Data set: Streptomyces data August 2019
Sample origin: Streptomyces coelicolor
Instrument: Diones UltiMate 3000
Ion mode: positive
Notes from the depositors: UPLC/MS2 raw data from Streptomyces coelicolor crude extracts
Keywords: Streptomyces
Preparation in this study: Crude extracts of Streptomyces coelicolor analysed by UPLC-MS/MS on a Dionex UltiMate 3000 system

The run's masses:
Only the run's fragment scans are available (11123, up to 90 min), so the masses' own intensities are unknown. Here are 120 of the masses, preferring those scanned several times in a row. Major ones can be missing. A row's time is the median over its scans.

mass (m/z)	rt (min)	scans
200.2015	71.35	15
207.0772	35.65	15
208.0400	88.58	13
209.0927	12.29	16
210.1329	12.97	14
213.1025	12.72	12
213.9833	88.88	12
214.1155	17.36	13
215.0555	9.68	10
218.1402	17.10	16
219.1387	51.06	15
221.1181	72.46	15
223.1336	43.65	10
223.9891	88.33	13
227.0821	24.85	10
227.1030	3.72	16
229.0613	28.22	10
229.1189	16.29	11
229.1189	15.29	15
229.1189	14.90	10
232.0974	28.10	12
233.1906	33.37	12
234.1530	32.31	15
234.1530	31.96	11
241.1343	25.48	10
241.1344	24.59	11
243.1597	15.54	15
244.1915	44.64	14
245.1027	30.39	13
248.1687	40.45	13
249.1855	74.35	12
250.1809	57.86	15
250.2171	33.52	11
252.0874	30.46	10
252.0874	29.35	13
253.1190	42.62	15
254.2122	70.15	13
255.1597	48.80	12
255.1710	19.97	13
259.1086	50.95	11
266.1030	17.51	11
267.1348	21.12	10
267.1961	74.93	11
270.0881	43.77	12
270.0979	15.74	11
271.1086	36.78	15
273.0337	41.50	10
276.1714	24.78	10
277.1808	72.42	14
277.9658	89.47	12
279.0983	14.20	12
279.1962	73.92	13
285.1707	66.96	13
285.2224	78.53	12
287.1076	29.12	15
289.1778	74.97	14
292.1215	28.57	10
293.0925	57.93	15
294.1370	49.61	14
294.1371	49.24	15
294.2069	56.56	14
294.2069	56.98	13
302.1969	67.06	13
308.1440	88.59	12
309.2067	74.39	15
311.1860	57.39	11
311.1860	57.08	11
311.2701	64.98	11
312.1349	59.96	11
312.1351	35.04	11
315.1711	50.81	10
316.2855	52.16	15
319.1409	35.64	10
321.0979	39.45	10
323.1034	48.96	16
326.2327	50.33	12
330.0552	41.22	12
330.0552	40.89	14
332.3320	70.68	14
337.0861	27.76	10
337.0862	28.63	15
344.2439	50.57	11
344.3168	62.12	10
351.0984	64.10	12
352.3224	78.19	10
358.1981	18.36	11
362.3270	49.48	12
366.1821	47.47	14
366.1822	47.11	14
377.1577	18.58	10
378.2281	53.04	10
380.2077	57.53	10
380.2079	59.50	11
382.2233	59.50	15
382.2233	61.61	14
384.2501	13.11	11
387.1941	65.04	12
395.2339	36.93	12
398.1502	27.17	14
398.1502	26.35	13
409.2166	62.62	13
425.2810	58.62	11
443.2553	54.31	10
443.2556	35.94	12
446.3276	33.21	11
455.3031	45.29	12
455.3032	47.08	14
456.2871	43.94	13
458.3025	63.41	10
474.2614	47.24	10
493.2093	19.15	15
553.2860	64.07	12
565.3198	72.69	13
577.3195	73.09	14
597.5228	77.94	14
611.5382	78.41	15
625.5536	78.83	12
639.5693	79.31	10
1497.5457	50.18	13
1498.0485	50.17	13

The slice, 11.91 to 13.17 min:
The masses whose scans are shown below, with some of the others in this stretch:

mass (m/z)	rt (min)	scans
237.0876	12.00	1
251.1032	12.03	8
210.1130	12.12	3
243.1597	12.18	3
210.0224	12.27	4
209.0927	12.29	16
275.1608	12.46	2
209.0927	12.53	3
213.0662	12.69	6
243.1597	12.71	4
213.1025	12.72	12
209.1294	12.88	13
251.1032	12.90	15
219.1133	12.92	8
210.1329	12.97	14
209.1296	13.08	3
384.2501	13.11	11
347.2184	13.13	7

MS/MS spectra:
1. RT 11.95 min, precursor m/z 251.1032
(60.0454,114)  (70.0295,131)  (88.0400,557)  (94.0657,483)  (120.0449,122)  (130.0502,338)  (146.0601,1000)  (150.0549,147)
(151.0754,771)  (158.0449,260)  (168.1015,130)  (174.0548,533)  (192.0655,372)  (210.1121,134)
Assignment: [M+H]+ of C12H14N2O4, probably 2-acetamido-4-(2-aminophenyl)-4-oxobutanoic acid, CC(=O)NC(CC(=O)c1ccccc1N)C(=O)O. Likely class: Organooxygen compounds.
Ranked candidates for C12H14N2O4 [M+H]+:
2-acetamido-4-(2-aminophenyl)-4-oxobutanoic acid, CC(=O)NC(CC(=O)c1ccccc1N)C(=O)O, p=86%
none of these, p=14%
Peaks:
60.0454 = C2H6NO+ (loss of C10H9NO3)
70.0295 = C3H4NO+ (loss of C9H11NO3)
88.0400 = C3H6NO2+ (loss of C9H9NO2)
94.0657 = C6H8N+ (piece *c1ccccc1N)
120.0449 = C7H6NO+ (piece *C(=O)c1ccccc1N)
130.0502 = C5H8NO3+ (piece *CC(NC(C)=O)C(=O)O)
146.0601 = C9H8NO+ (loss of C3H7NO3)
150.0549 = C8H8NO2+ (loss of C4H7NO2)
151.0754 = C9H11O2+ (loss of C3H4N2O2)
158.0449 = C6H8NO4+ (piece *C(=O)CC(NC(C)=O)C(=O)O)
168.1015 = C9H14NO2+ (loss of C3HNO2)
174.0548 = C10H8NO2+ (loss of C2H7NO2)
192.0655 = C10H10NO3+ (piece *C(CC(=O)c1ccccc1N)C(=O)O)

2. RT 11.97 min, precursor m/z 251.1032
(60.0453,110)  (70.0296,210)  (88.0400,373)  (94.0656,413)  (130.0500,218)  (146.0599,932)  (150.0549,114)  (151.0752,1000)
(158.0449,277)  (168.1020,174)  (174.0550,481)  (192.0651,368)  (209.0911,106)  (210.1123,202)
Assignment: [M+H]+ of C12H14N2O4, probably 2-acetamido-4-(2-aminophenyl)-4-oxobutanoic acid, CC(=O)NC(CC(=O)c1ccccc1N)C(=O)O. Likely class: Organooxygen compounds.
Ranked candidates for C12H14N2O4 [M+H]+:
2-acetamido-4-(2-aminophenyl)-4-oxobutanoic acid, CC(=O)NC(CC(=O)c1ccccc1N)C(=O)O, p=85%
none of these, p=15%
Peaks:
60.0453 = C2H6NO+ (loss of C10H9NO3)
70.0296 = C3H4NO+ (loss of C9H11NO3)
88.0400 = C3H6NO2+ (loss of C9H9NO2)
94.0656 = C6H8N+ (piece *c1ccccc1N)
130.0500 = C5H8NO3+ (piece *CC(NC(C)=O)C(=O)O)
146.0599 = C9H8NO+ (loss of C3H7NO3)
150.0549 = C8H8NO2+ (loss of C4H7NO2)
151.0752 = C9H11O2+ (loss of C3H4N2O2)
158.0449 = C6H8NO4+ (piece *C(=O)CC(NC(C)=O)C(=O)O)
168.1020 = C9H14NO2+ (loss of C3HNO2)
174.0550 = C10H8NO2+ (loss of C2H7NO2)
192.0651 = C10H10NO3+ (piece *C(CC(=O)c1ccccc1N)C(=O)O)

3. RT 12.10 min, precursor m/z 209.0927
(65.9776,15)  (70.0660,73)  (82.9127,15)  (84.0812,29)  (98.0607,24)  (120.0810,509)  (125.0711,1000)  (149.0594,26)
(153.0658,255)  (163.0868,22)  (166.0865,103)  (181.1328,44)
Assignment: Tentatively N-carbamoylphenylalanine, NC(=O)NC(Cc1ccccc1)C(=O)O (C10H12N2O3, [M+H]+). Likely class: Carboxylic acids and derivatives.
Ranked candidates for C10H12N2O3 [M+H]+:
N-carbamoylphenylalanine, NC(=O)NC(Cc1ccccc1)C(=O)O, p=67%
none of these, p=33%
Peaks:
70.0660 = C4H8N+ (loss of C6H5NO3)
120.0810 = C8H10N+ (loss of C2H3NO3)
125.0711 = C6H9N2O+ (loss of C4H4O2)
153.0658 = C7H9N2O2+ (loss of C3H4O)
166.0865 = C9H12NO2+ (loss of HNCO)

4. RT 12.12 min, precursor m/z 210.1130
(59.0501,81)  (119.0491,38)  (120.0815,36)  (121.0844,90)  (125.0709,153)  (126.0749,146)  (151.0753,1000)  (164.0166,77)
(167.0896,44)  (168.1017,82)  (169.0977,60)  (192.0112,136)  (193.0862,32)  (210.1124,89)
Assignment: Ion formula C11H16NO3+; adduct and structure open.
Peaks:
59.0501 = C3H7O+ (loss of C8H9NO2)
151.0753 = C9H11O2+ (loss of C2H5NO)
168.1017 = C9H14NO2+ (loss of C2H2O)
210.1124 = C11H16NO3+ precursor

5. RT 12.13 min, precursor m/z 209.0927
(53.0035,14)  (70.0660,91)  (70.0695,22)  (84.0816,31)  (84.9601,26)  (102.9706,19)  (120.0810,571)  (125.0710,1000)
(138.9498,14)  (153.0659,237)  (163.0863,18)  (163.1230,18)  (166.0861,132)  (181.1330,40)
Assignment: Tentatively N-carbamoylphenylalanine, NC(=O)NC(Cc1ccccc1)C(=O)O (C10H12N2O3, [M+H]+). Likely class: Carboxylic acids and derivatives.
Ranked candidates for C10H12N2O3 [M+H]+:
N-carbamoylphenylalanine, NC(=O)NC(Cc1ccccc1)C(=O)O, p=67%
none of these, p=33%
Peaks:
70.0660 = C4H8N+ (loss of C6H5NO3)
120.0810 = C8H10N+ (loss of C2H3NO3)
125.0710 = C6H9N2O+ (loss of C4H4O2)
153.0659 = C7H9N2O2+ (loss of C3H4O)
166.0861 = C9H12NO2+ (loss of HNCO)

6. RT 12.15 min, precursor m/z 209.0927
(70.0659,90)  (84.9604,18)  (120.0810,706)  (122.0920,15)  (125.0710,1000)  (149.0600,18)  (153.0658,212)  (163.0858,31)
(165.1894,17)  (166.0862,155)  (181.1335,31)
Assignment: Tentatively N-carbamoylphenylalanine, NC(=O)NC(Cc1ccccc1)C(=O)O (C10H12N2O3, [M+H]+). Likely class: Carboxylic acids and derivatives.
Ranked candidates for C10H12N2O3 [M+H]+:
N-carbamoylphenylalanine, NC(=O)NC(Cc1ccccc1)C(=O)O, p=68%
none of these, p=32%
Peaks:
70.0659 = C4H8N+ (loss of C6H5NO3)
120.0810 = C8H10N+ (loss of C2H3NO3)
125.0710 = C6H9N2O+ (loss of C4H4O2)
153.0658 = C7H9N2O2+ (loss of C3H4O)
166.0862 = C9H12NO2+ (loss of HNCO)

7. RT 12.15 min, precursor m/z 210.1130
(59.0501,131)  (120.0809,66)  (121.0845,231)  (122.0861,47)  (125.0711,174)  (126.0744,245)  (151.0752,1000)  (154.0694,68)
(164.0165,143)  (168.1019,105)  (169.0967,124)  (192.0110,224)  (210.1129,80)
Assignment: Likely N-[2-(4-hydroxy-3-methoxyphenyl)ethyl]acetamide, COc1cc(CCNC(C)=O)ccc1O or a close isomer (C11H15NO3, [M+H]+).
Ranked candidates for C11H15NO3 [M+H]+:
N-[2-(4-hydroxy-3-methoxyphenyl)ethyl]acetamide, COc1cc(CCNC(C)=O)ccc1O, p=9%
N-[2-(3-hydroxy-4-methoxyphenyl)ethyl]acetamide, COc1ccc(CCNC(C)=O)cc1O, p=9%
[4-(2-aminoethyl)-2-methoxyphenyl] acetate, COc1cc(CCN)ccc1OC(C)=O, p=4%
none of these, p=78%
Peaks:
59.0501 = C3H7O+ (loss of C8H9NO2)
120.0809 = C8H10N+ (loss of C3H6O3)
151.0752 = C9H11O2+ (loss of C2H5NO)
168.1019 = C9H14NO2+ (loss of C2H2O)
210.1129 = C11H16NO3+ precursor

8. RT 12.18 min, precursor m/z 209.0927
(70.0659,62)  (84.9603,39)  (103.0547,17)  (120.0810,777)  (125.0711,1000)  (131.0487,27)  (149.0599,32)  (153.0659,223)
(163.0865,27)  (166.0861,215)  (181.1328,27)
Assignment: Tentatively N-carbamoylphenylalanine, NC(=O)NC(Cc1ccccc1)C(=O)O (C10H12N2O3, [M+H]+). Likely class: Carboxylic acids and derivatives.
Ranked candidates for C10H12N2O3 [M+H]+:
N-carbamoylphenylalanine, NC(=O)NC(Cc1ccccc1)C(=O)O, p=69%
none of these, p=31%
Peaks:
70.0659 = C4H8N+ (loss of C6H5NO3)
120.0810 = C8H10N+ (loss of C2H3NO3)
125.0711 = C6H9N2O+ (loss of C4H4O2)
153.0659 = C7H9N2O2+ (loss of C3H4O)
166.0861 = C9H12NO2+ (loss of HNCO)

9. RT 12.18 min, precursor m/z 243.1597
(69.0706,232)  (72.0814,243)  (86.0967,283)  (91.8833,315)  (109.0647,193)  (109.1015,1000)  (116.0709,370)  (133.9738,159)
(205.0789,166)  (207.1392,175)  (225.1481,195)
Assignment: Neutral losses: H2O to 225.1481, 2 H2O to 207.1392. By mass alone: 109.1015 C8H13+, 109.0647 C7H9O+, 86.0967 C5H12N+. Often a marker: 86.0967 (leucine or isoleucine immonium); isomers are possible.

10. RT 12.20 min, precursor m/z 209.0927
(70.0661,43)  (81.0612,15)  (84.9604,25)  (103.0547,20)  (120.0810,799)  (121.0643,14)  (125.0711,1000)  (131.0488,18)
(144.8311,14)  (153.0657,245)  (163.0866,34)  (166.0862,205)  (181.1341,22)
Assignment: Tentatively N-carbamoylphenylalanine, NC(=O)NC(Cc1ccccc1)C(=O)O (C10H12N2O3, [M+H]+). Likely class: Carboxylic acids and derivatives.
Ranked candidates for C10H12N2O3 [M+H]+:
N-carbamoylphenylalanine, NC(=O)NC(Cc1ccccc1)C(=O)O, p=68%
none of these, p=32%
Peaks:
70.0661 = C4H8N+ (loss of C6H5NO3)
120.0810 = C8H10N+ (loss of C2H3NO3)
125.0711 = C6H9N2O+ (loss of C4H4O2)
153.0657 = C7H9N2O2+ (loss of C3H4O)
166.0862 = C9H12NO2+ (loss of HNCO)

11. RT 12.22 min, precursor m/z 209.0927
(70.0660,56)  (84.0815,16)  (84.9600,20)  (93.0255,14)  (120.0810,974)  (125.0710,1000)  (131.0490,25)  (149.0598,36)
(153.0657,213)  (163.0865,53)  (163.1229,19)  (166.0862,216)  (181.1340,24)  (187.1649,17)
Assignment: Tentatively N-carbamoylphenylalanine, NC(=O)NC(Cc1ccccc1)C(=O)O (C10H12N2O3, [M+H]+). Likely class: Carboxylic acids and derivatives.
Ranked candidates for C10H12N2O3 [M+H]+:
N-carbamoylphenylalanine, NC(=O)NC(Cc1ccccc1)C(=O)O, p=69%
none of these, p=31%
Peaks:
70.0660 = C4H8N+ (loss of C6H5NO3)
120.0810 = C8H10N+ (loss of C2H3NO3)
125.0710 = C6H9N2O+ (loss of C4H4O2)
153.0657 = C7H9N2O2+ (loss of C3H4O)
163.0865 = C9H11N2O+ (loss of CH2O2)
166.0862 = C9H12NO2+ (loss of HNCO)

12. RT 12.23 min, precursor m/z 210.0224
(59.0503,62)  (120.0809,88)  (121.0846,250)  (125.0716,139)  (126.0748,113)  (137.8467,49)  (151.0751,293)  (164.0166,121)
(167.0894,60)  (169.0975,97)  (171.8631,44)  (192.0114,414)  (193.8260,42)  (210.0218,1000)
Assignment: Ion C9H8NO3S+, likely [M+H]+ of C9H7NO3S; structure open.

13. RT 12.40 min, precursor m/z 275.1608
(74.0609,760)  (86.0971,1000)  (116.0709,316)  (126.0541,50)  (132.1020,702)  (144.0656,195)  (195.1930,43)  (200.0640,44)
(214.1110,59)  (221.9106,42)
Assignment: Ion C12H23N2O5+, likely [M+H]+ of C12H22N2O5; structure open. Likely class: Carboxylic acids and derivatives.
Peaks:
74.0609 = C3H8NO+
86.0971 = C5H12N+ (loss of C7H11NO5)
116.0709 = C5H10NO2+ (loss of C7H13NO3)
126.0541 = C6H8NO2+ (loss of C6H15NO3)
132.1020 = C6H14NO2+ (loss of C6H9NO3)
144.0656 = C6H10NO3+ (loss of C6H13NO2)

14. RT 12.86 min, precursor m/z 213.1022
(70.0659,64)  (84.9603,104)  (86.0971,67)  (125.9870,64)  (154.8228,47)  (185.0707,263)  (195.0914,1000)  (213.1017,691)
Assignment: Ion C13H13N2O+, likely [M+H]+ of C13H12N2O; structure open.
Ranked candidates for C13H12N2O [M+H]+:
Cordysinin C, CC(O)c1nccc2c1[nH]c1ccccc12, p=14%
2-(9H-beta-Carbolin-1-yl)ethanol, OCCc1nccc2c1[nH]c1ccccc12, p=6%
1-(1H-perimidin-2-yl)ethanol, CC(O)C1=Nc2cccc3cccc(c23)N1, p=4%
1-(9H-pyrido[3,4-b]indol-3-yl)ethanol, CC(O)c1cc2c(cn1)[nH]c1ccccc12, p=3%
none of these, p=73%
Peaks:
70.0659 = C4H8N+ (loss of C9H5NO)
185.0707 = C11H9N2O+ (loss of C2H4)
195.0914 = C13H11N2+ (loss of H2O)
213.1017 = C13H13N2O+ precursor

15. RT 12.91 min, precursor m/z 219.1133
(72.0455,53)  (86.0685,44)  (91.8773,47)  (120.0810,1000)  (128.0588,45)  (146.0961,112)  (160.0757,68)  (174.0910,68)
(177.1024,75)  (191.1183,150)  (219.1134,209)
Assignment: Ion formula C12H15N2O2+; adduct and structure open. Likely class: Carboxylic acids and derivatives.
Ranked candidates for C12H14N2O2 [M+H]+:
Cyclo(L-Phe-Ala), CC1NC(=O)C(Cc2ccccc2)NC1=O, p=46%
none of these, p=54%
Peaks:
120.0810 = C8H10N+ (loss of C4H5NO2)
146.0961 = C10H12N+ (loss of C2H3NO2)
160.0757 = C10H10NO+ (loss of C2H5NO)
174.0910 = C11H12NO+ (loss of CH3NO)
177.1024 = C10H13N2O+ (loss of C2H2O)
191.1183 = C11H15N2O+ (loss of CO)
219.1134 = C12H15N2O2+ precursor

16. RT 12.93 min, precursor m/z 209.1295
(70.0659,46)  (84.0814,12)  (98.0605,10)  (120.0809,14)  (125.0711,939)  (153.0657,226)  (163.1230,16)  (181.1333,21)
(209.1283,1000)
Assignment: Ion formula C11H17N2O2+; adduct and structure open.
Peaks:
70.0659 = C4H8N+ (loss of C7H9NO2)
125.0711 = C6H9N2O+ (loss of C5H8O)
153.0657 = C7H9N2O2+ (loss of C4H8)
209.1283 = C11H17N2O2+ precursor

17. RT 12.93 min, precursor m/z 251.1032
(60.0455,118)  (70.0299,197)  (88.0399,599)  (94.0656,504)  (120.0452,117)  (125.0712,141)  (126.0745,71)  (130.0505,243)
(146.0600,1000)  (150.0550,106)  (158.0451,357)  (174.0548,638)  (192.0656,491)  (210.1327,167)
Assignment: [M+H]+ of C12H14N2O4; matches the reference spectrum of CC(=O)NC(CC(=O)c1ccccc1N)C(=O)O.
Peaks:
88.0399 = C3H6NO2+ (loss of C9H9NO2)
94.0656 = C6H8N+ (piece *c1ccccc1N)
120.0452 = C7H6NO+ (piece *C(=O)c1ccccc1N)
130.0505 = C5H8NO3+ (piece *CC(NC(C)=O)C(=O)O)
146.0600 = C9H8NO+ (loss of C3H7NO3)
150.0550 = C8H8NO2+ (loss of C4H7NO2)
158.0451 = C6H8NO4+ (piece *C(=O)CC(NC(C)=O)C(=O)O)
174.0548 = C10H8NO2+ (loss of C2H7NO2)
192.0656 = C10H10NO3+ (piece *C(CC(=O)c1ccccc1N)C(=O)O)

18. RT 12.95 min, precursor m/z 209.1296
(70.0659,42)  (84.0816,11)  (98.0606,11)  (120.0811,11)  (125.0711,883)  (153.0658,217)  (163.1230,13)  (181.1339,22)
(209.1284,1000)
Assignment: Ion formula C11H17N2O2+; adduct and structure open.
Peaks:
70.0659 = C4H8N+ (loss of C7H9NO2)
125.0711 = C6H9N2O+ (loss of C5H8O)
153.0658 = C7H9N2O2+ (loss of C4H8)
209.1284 = C11H17N2O2+ precursor

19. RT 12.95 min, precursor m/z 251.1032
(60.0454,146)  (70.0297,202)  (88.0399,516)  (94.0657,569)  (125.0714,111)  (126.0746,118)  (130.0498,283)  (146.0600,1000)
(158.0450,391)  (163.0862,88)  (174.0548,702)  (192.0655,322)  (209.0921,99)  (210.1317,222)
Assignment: Level 2: C12H14N2O4 | [M+H]+ | C(=O)(O)C(CC(=O)c1ccccc1N)NC(C)=O.
Peaks:
60.0454 = C2H6NO+ (loss of C10H9NO3)
70.0297 = C3H4NO+ (loss of C9H11NO3)
88.0399 = C3H6NO2+ (loss of C9H9NO2)
94.0657 = C6H8N+ (piece *c1ccccc1N)
130.0498 = C5H8NO3+ (piece *CC(NC(C)=O)C(=O)O)
146.0600 = C9H8NO+ (loss of C3H7NO3)
158.0450 = C6H8NO4+ (piece *C(=O)CC(NC(C)=O)C(=O)O)
163.0862 = C9H11N2O+ (loss of C3H4O3)
174.0548 = C10H8NO2+ (loss of C2H7NO2)
192.0655 = C10H10NO3+ (piece *C(CC(=O)c1ccccc1N)C(=O)O)
209.0921 = C10H13N2O3+ (loss of C2H2O)

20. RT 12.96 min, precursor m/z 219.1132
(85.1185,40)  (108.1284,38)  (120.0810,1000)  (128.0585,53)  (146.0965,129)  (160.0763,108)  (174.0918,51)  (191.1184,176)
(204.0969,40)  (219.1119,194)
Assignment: Ion formula C12H15N2O2+; adduct and structure open. Likely class: Carboxylic acids and derivatives.
Ranked candidates for C12H14N2O2 [M+H]+:
Cyclo(L-Phe-Ala), CC1NC(=O)C(Cc2ccccc2)NC1=O, p=46%
none of these, p=54%
Peaks:
120.0810 = C8H10N+ (loss of C4H5NO2)
146.0965 = C10H12N+ (loss of C2H3NO2)
160.0763 = C10H10NO+ (loss of C2H5NO)
174.0918 = C11H12NO+ (loss of CH3NO)
191.1184 = C11H15N2O+ (loss of CO)
219.1119 = C12H15N2O2+ precursor

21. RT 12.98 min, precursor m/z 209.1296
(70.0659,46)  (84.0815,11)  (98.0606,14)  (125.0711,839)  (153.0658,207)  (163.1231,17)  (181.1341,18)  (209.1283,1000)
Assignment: Ion formula C11H17N2O2+; adduct and structure open.
Peaks:
70.0659 = C4H8N+ (loss of C7H9NO2)
125.0711 = C6H9N2O+ (loss of C5H8O)
153.0658 = C7H9N2O2+ (loss of C4H8)
209.1283 = C11H17N2O2+ precursor

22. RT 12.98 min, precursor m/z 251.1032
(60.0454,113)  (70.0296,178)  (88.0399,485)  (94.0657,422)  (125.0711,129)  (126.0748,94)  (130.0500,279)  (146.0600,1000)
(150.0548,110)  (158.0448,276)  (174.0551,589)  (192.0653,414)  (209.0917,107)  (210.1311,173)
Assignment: C12H14N2O4, [M+H]+, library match (level 2). SMILES c1ccc(N)c(C(=O)CC(NC(C)=O)C(=O)O)c1.
Peaks:
60.0454 = C2H6NO+ (loss of C10H9NO3)
70.0296 = C3H4NO+ (loss of C9H11NO3)
88.0399 = C3H6NO2+ (loss of C9H9NO2)
94.0657 = C6H8N+ (piece *c1ccccc1N)
130.0500 = C5H8NO3+ (piece *CC(NC(C)=O)C(=O)O)
146.0600 = C9H8NO+ (loss of C3H7NO3)
150.0548 = C8H8NO2+ (loss of C4H7NO2)
158.0448 = C6H8NO4+ (piece *C(=O)CC(NC(C)=O)C(=O)O)
174.0551 = C10H8NO2+ (loss of C2H7NO2)
192.0653 = C10H10NO3+ (piece *C(CC(=O)c1ccccc1N)C(=O)O)
209.0917 = C10H13N2O3+ (loss of C2H2O)

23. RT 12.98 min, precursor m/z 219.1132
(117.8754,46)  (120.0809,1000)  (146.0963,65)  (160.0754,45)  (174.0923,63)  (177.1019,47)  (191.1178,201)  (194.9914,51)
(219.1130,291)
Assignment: Ion C12H15N2O2+, likely [M+H]+ of C12H14N2O2; structure open. Likely class: Carboxylic acids and derivatives.
Ranked candidates for C12H14N2O2 [M+H]+:
Cyclo(L-Phe-Ala), CC1NC(=O)C(Cc2ccccc2)NC1=O, p=31%
none of these, p=69%
Peaks:
120.0809 = C8H10N+ (loss of C4H5NO2)
146.0963 = C10H12N+ (loss of C2H3NO2)
160.0754 = C10H10NO+ (loss of C2H5NO)
174.0923 = C11H12NO+ (loss of CH3NO)
177.1019 = C10H13N2O+ (loss of C2H2O)
191.1178 = C11H15N2O+ (loss of CO)
219.1130 = C12H15N2O2+ precursor

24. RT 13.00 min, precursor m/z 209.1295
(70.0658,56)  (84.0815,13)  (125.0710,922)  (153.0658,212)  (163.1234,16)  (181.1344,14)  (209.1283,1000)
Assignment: Ion formula C11H17N2O2+; adduct and structure open.
Peaks:
70.0658 = C4H8N+ (loss of C7H9NO2)
125.0710 = C6H9N2O+ (loss of C5H8O)
153.0658 = C7H9N2O2+ (loss of C4H8)
209.1283 = C11H17N2O2+ precursor

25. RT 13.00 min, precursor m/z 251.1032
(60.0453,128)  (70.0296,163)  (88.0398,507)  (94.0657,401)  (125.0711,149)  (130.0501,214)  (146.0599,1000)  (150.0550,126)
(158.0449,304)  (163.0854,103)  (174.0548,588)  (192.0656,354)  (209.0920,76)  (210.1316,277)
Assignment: C12H14N2O4, [M+H]+, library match (level 2). SMILES CC(=O)NC(CC(=O)c1ccccc1N)C(=O)O A positional isomer or stereoisomer could give the same spectrum.
Peaks:
60.0453 = C2H6NO+ (loss of C10H9NO3)
70.0296 = C3H4NO+ (loss of C9H11NO3)
88.0398 = C3H6NO2+ (loss of C9H9NO2)
94.0657 = C6H8N+ (piece *c1ccccc1N)
130.0501 = C5H8NO3+ (piece *CC(NC(C)=O)C(=O)O)
146.0599 = C9H8NO+ (loss of C3H7NO3)
150.0550 = C8H8NO2+ (loss of C4H7NO2)
158.0449 = C6H8NO4+ (piece *C(=O)CC(NC(C)=O)C(=O)O)
174.0548 = C10H8NO2+ (loss of C2H7NO2)
192.0656 = C10H10NO3+ (piece *C(CC(=O)c1ccccc1N)C(=O)O)
209.0920 = C10H13N2O3+ (loss of C2H2O)

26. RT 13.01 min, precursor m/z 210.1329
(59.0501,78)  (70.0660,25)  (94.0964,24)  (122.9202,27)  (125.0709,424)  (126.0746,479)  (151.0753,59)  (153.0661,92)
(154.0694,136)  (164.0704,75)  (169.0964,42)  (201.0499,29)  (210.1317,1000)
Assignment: Ion formula C11H17N2O2+; adduct and structure open. What was isolated is the M+1 isotope of that ion.

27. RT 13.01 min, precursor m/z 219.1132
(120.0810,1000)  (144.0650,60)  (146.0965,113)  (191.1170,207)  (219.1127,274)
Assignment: Ion C12H15N2O2+, likely [M+H]+ of C12H14N2O2; structure open.
Peaks:
120.0810 = C8H10N+ (loss of C4H5NO2)
146.0965 = C10H12N+ (loss of C2H3NO2)
219.1127 = C12H15N2O2+ precursor

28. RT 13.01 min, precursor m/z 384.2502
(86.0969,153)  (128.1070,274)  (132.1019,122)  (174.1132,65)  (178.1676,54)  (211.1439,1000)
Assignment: Level 4: C19H33N3O5 | [M+H]+.
Peaks:
86.0969 = C5H12N+
128.1070 = C7H14NO+
132.1019 = C6H14NO2+
174.1132 = C8H16NO3+
211.1439 = C11H19N2O2+ (loss of C8H15NO3)

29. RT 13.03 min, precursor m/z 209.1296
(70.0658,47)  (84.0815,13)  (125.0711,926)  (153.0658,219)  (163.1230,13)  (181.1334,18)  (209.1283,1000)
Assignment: Ion formula C11H17N2O2+; adduct and structure open.
Peaks:
70.0658 = C4H8N+ (loss of C7H9NO2)
125.0711 = C6H9N2O+ (loss of C5H8O)
153.0658 = C7H9N2O2+ (loss of C4H8)
209.1283 = C11H17N2O2+ precursor

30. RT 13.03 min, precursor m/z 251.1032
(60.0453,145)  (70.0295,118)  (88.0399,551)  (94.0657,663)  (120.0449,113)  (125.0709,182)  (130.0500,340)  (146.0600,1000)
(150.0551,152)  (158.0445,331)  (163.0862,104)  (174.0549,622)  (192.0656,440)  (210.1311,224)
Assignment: [M+H]+ of C12H14N2O4; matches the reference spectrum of c1cccc(C(=O)CC(NC(C)=O)C(=O)O)c1N.
Peaks:
60.0453 = C2H6NO+ (loss of C10H9NO3)
70.0295 = C3H4NO+ (loss of C9H11NO3)
88.0399 = C3H6NO2+ (loss of C9H9NO2)
94.0657 = C6H8N+ (piece *c1ccccc1N)
120.0449 = C7H6NO+ (piece *C(=O)c1ccccc1N)
130.0500 = C5H8NO3+ (piece *CC(NC(C)=O)C(=O)O)
146.0600 = C9H8NO+ (loss of C3H7NO3)
150.0551 = C8H8NO2+ (loss of C4H7NO2)
158.0445 = C6H8NO4+ (piece *C(=O)CC(NC(C)=O)C(=O)O)
163.0862 = C9H11N2O+ (loss of C3H4O3)
174.0549 = C10H8NO2+ (loss of C2H7NO2)
192.0656 = C10H10NO3+ (piece *C(CC(=O)c1ccccc1N)C(=O)O)

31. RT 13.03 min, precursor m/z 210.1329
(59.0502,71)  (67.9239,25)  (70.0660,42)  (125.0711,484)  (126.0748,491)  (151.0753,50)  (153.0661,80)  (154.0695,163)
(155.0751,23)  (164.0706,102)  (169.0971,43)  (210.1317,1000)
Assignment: Ion formula C11H17N2O2+; adduct and structure open. What was isolated is the M+1 isotope of that ion.

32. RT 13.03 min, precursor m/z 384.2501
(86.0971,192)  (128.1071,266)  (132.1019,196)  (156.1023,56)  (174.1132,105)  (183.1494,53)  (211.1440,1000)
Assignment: Tentative formulas, best first: C19H34N3O5+ 0.74. If right, neutral C19H33N3O5, [M+H]+. If C19H34N3O5+: peaks explained: 211.1440 C11H19N2O2+, 183.1494 C10H19N2O+, 174.1132 C8H16NO3+, 156.1023 C8H14NO2+, 132.1019 C6H14NO2+, 128.1071 C7H14NO+, 86.0971 C5H12N+.

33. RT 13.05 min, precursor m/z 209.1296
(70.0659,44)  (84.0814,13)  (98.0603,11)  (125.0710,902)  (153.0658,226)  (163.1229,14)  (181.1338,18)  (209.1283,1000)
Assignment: Ion formula C11H17N2O2+; adduct and structure open.
Peaks:
70.0659 = C4H8N+ (loss of C7H9NO2)
125.0710 = C6H9N2O+ (loss of C5H8O)
153.0658 = C7H9N2O2+ (loss of C4H8)
209.1283 = C11H17N2O2+ precursor

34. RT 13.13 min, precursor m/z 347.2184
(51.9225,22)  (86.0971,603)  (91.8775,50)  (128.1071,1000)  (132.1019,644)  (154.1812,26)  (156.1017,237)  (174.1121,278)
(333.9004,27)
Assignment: Ion formula C16H31N2O6+; adduct and structure open. Likely class: Carboxylic acids and derivatives.
Peaks:
86.0971 = C5H12N+
128.1071 = C7H14NO+
132.1019 = C6H14NO2+
156.1017 = C8H14NO2+ (loss of C8H17NO4)
174.1121 = C8H16NO3+ (loss of C8H15NO3)

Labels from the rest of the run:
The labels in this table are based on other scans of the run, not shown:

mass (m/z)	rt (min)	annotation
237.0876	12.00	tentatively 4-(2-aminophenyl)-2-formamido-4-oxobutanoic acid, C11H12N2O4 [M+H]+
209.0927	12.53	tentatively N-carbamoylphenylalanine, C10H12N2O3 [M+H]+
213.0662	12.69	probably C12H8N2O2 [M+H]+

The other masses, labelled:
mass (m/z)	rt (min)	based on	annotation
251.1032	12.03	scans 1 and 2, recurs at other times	likely 2-acetamido-4-(2-aminophenyl)-4-oxobutanoic acid, C12H14N2O4 [M+H]+ (perhaps background, or a peak's tail)
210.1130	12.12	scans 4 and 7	likely N-[2-(4-hydroxy-3-methoxyphenyl)ethyl]acetamide or an isomer, C11H15NO3 [M+H]+
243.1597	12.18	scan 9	unassigned
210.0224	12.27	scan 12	probably C9H7NO3S [M+H]+
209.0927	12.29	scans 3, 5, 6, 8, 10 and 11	tentatively N-carbamoylphenylalanine, C10H12N2O3 [M+H]+
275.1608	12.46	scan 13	probably C12H22N2O5 [M+H]+
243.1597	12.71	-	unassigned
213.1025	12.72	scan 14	probably C13H12N2O [M+H]+
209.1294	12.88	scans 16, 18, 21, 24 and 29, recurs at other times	C11H17N2O2+ (perhaps background, or a peak's tail)
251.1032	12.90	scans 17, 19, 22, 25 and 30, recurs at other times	putatively CC(=O)NC(CC(=O)c1ccccc1N)C(=O)O, C12H14N2O4 [M+H]+ (perhaps background, or a peak's tail)
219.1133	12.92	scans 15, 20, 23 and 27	probably C12H14N2O2 [M+H]+
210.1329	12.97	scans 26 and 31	perhaps an isotope peak of C11H17N2O2+
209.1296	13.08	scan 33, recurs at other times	C11H17N2O2+ (perhaps background, or a peak's tail)
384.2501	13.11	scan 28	probably C19H33N3O5 [M+H]+
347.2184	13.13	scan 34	C16H31N2O6+